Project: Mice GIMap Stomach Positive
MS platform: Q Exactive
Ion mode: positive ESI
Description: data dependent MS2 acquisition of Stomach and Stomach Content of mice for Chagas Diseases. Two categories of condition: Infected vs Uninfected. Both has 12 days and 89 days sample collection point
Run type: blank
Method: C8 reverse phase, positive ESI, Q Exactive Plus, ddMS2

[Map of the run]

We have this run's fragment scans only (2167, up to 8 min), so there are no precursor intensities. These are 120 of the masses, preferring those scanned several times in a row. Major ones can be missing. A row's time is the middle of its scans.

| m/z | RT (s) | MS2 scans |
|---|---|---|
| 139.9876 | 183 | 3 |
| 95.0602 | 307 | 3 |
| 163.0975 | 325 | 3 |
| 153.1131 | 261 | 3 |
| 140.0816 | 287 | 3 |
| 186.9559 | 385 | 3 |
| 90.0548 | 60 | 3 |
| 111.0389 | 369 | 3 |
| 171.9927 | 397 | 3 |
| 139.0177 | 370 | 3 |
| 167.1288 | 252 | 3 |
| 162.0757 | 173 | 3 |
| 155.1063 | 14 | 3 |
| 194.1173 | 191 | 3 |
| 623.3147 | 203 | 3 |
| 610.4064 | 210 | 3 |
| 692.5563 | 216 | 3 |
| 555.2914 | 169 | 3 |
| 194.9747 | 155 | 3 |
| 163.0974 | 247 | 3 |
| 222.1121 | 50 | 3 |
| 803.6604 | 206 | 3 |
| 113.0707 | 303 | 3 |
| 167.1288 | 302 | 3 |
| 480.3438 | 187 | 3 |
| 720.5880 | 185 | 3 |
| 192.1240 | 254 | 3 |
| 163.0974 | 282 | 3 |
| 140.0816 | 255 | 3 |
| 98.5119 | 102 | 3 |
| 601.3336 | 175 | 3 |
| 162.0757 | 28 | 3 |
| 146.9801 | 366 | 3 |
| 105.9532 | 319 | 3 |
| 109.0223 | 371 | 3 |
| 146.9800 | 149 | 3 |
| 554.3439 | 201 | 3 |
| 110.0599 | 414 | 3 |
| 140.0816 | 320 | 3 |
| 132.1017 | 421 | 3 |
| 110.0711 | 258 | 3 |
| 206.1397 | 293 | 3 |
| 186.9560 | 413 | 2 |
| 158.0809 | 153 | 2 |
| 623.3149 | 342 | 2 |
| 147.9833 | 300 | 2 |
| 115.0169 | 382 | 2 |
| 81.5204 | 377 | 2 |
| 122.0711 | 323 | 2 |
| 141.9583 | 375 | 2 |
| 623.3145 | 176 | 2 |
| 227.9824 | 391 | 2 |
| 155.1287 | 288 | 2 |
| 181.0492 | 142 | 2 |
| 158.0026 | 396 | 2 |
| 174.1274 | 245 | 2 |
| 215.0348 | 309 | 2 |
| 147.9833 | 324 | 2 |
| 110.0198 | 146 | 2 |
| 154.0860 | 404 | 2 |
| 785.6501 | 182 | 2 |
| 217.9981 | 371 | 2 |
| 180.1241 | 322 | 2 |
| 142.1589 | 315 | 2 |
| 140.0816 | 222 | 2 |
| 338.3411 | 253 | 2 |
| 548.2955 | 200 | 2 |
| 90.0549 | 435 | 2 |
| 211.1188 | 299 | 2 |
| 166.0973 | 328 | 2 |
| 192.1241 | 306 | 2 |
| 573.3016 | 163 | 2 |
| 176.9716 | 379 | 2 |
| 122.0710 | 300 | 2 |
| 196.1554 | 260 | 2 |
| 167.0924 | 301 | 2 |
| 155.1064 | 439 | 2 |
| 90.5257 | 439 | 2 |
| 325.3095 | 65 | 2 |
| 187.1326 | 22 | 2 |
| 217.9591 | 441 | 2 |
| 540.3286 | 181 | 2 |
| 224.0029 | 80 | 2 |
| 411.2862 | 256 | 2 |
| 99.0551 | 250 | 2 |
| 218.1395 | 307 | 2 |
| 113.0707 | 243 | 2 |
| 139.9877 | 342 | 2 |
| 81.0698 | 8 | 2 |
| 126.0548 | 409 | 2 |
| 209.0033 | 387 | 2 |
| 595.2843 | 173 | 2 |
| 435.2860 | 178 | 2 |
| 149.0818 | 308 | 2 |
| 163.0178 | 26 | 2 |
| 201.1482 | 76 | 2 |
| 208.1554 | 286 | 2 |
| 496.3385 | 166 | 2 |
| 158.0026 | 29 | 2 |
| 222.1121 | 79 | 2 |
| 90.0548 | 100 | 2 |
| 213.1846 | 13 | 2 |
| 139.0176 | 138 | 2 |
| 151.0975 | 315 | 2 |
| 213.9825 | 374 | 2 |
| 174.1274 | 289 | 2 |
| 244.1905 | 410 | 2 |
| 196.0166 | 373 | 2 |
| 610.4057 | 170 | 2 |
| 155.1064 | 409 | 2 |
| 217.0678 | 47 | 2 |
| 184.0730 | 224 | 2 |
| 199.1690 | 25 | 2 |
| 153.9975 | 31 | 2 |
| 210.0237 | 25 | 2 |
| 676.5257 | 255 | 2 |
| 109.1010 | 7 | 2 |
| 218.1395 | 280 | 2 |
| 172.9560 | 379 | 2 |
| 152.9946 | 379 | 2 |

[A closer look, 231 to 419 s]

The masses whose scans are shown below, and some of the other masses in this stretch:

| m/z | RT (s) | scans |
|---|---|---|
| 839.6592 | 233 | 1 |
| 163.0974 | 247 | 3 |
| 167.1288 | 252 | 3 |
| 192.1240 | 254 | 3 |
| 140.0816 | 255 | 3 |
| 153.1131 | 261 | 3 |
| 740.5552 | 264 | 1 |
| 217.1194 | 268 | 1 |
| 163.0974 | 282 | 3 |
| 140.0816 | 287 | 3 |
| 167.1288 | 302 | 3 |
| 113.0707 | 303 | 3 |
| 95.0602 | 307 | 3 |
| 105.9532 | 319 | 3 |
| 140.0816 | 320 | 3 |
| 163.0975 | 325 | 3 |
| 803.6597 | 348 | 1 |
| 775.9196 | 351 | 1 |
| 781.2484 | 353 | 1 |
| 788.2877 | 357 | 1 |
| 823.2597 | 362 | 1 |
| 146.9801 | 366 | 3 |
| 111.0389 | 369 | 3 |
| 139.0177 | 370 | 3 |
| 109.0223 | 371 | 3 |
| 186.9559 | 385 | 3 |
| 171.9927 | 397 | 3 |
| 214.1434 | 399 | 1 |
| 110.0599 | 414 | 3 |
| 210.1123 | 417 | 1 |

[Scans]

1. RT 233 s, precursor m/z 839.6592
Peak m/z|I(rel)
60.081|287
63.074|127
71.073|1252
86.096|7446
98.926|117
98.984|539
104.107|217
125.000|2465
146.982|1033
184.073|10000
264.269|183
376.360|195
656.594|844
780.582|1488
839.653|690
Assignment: Tentative composition C46H93N2NaO7P+. This spectrum alone may not be enough to confirm it. Confidence 0.57.
Peaks:
- 86.096 C5H12N+
- 146.982 C2H5NaO4P+
- 656.594 C41H79NNaO3+
- 839.653 C46H93N2NaO7P+ (precursor)

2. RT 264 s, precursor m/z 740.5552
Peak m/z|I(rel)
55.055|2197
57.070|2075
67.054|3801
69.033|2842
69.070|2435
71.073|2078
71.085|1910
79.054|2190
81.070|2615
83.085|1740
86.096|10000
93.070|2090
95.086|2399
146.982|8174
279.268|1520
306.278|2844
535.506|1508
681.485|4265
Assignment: Likely formula C40H80NO7P ([M+Na]+, ion C40H80NNaO7P+). Confidence 0.82. Class: Glycerophospholipids.
Peaks:
- 55.055 C4H7+
- 57.070 C4H9+
- 67.054 C5H7+
- 69.033 C4H5O+
- 69.070 C5H9+
- 71.085 C5H11+
- 79.054 C6H7+
- 81.070 C6H9+
- 83.085 C6H11+
- 86.096 C5H12N+
- 93.070 C7H9+
- 95.086 C7H11+
- 146.982 C2H5NaO4P+
- 279.268 C19H35O+
- 306.278 C20H36NO+
- 535.506 C33H68NaO3+

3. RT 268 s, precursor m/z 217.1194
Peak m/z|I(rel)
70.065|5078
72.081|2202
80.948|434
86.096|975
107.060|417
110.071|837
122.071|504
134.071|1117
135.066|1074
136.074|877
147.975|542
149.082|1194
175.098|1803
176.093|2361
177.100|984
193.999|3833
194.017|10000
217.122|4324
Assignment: Tentative composition C10H13N6+. Another ion of the same compound would help confirm this. Confidence 0.85.
Peaks:
- 70.065 C4H8N+
- 72.081 C4H10N+
- 107.060 C6H7N2+
- 110.071 C5H8N3+
- 122.071 C6H8N3+ (loss of C4H5N3)
- 134.071 C7H8N3+ (loss of C3H5N3)
- 135.066 C6H7N4+ (loss of C4H6N2)
- 149.082 C7H9N4+ (loss of C3H4N2)
- 175.098 C9H11N4+ (loss of CH2N2)
- 176.093 C8H10N5+ (loss of C2H3N)

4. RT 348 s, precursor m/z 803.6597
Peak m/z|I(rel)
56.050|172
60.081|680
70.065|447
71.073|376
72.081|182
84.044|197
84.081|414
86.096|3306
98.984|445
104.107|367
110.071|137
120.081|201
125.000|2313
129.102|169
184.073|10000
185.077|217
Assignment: By mass alone: 86.096 C5H12N+, 60.081 C3H10N+.

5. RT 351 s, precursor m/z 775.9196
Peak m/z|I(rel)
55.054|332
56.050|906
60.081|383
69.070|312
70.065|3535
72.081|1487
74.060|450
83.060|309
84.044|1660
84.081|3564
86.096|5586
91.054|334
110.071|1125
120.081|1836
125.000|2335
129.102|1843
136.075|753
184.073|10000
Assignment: By mass alone: 136.075 C8H10NO+, 129.102 C6H13N2O+, 120.081 C8H10N+, 110.071 C5H8N3+, 86.096 C5H12N+, 84.081 C5H10N+, 84.044 C4H6NO+, 72.081 C4H10N+, 70.065 C4H8N+, 56.050 C3H6N+.

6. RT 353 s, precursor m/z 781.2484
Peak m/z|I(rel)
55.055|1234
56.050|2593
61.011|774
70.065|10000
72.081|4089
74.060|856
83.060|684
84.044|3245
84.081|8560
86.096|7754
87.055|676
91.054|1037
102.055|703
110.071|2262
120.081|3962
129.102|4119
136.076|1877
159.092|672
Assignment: By mass alone: 159.092 C10H11N2+, 136.076 C8H10NO+, 129.102 C6H13N2O+, 120.081 C8H10N+, 110.071 C5H8N3+, 102.055 C4H8NO2+, 91.054 C7H7+, 87.055 C3H7N2O+, 86.096 C5H12N+, 84.081 C5H10N+, 84.044 C4H6NO+, 83.060 C4H7N2+, 74.060 C3H8NO+, 72.081 C4H10N+, 70.065 C4H8N+, 56.050 C3H6N+, 55.055 C4H7+.

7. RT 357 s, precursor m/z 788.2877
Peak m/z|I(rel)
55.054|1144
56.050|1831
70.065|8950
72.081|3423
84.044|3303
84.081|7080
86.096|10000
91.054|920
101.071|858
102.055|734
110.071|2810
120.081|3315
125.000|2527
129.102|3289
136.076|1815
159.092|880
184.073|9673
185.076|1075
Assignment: By mass alone: 159.092 C10H11N2+, 136.076 C8H10NO+, 129.102 C6H13N2O+, 120.081 C8H10N+, 110.071 C5H8N3+, 102.055 C4H8NO2+, 101.071 C4H9N2O+, 91.054 C7H7+, 86.096 C5H12N+, 84.081 C5H10N+, 84.044 C4H6NO+, 72.081 C4H10N+, 70.065 C4H8N+, 56.050 C3H6N+, 55.054 C4H7+.

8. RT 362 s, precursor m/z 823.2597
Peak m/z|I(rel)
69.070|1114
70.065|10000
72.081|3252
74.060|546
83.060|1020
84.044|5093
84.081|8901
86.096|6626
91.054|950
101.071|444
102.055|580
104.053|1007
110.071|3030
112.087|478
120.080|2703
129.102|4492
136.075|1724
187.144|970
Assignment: By mass alone: 136.075 C8H10NO+, 129.102 C6H13N2O+, 120.080 C8H10N+, 110.071 C5H8N3+, 102.055 C4H8NO2+, 91.054 C7H7+, 86.096 C5H12N+, 84.081 C5H10N+, 84.044 C4H6NO+, 83.060 C4H7N2+, 74.060 C3H8NO+, 72.081 C4H10N+, 70.065 C4H8N+, 69.070 C5H9+.

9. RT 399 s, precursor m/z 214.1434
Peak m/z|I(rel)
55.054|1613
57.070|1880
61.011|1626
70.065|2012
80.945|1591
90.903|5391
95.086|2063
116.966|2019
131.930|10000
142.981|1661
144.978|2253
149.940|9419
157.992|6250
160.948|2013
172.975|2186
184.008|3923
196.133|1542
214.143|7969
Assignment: Tentative composition C11H20NO3+. Another ion of the same compound would help confirm this. Some main peaks are unassigned, so the spectrum may be mixed.

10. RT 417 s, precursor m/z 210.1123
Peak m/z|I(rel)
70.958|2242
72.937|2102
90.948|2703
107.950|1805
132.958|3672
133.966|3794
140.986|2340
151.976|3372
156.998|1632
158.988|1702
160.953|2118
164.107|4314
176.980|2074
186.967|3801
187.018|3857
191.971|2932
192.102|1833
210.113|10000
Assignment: Tentative composition C11H16NO3+. Another ion of the same compound would help confirm this. Some main peaks are unassigned, so the spectrum may be mixed.

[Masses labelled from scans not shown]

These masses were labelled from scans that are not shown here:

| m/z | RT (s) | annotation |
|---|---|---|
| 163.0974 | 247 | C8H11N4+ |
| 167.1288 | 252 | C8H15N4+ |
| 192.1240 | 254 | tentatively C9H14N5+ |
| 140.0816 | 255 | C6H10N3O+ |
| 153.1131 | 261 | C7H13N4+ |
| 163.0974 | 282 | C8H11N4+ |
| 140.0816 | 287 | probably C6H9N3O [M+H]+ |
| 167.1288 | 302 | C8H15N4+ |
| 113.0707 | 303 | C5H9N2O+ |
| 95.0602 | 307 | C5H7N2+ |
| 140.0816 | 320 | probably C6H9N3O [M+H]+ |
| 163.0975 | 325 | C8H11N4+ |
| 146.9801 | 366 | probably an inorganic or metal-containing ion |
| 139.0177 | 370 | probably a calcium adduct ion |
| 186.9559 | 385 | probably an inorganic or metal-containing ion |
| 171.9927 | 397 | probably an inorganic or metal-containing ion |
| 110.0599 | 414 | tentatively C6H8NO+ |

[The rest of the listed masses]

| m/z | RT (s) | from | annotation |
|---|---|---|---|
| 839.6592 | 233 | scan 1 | tentatively C46H93N2NaO7P+ |
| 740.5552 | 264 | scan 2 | probably C40H80NO7P [M+Na]+ |
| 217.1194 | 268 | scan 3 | tentatively C10H13N6+ |
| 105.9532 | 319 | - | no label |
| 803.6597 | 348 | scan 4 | no label |
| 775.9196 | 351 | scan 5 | no label |
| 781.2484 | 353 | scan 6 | no label |
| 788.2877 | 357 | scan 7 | no label |
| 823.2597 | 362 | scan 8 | no label |
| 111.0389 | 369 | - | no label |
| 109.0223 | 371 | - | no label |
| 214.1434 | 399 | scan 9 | tentatively C11H20NO3+ (the spectrum may be mixed) |
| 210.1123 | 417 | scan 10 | tentatively C11H16NO3+ (the spectrum may be mixed) |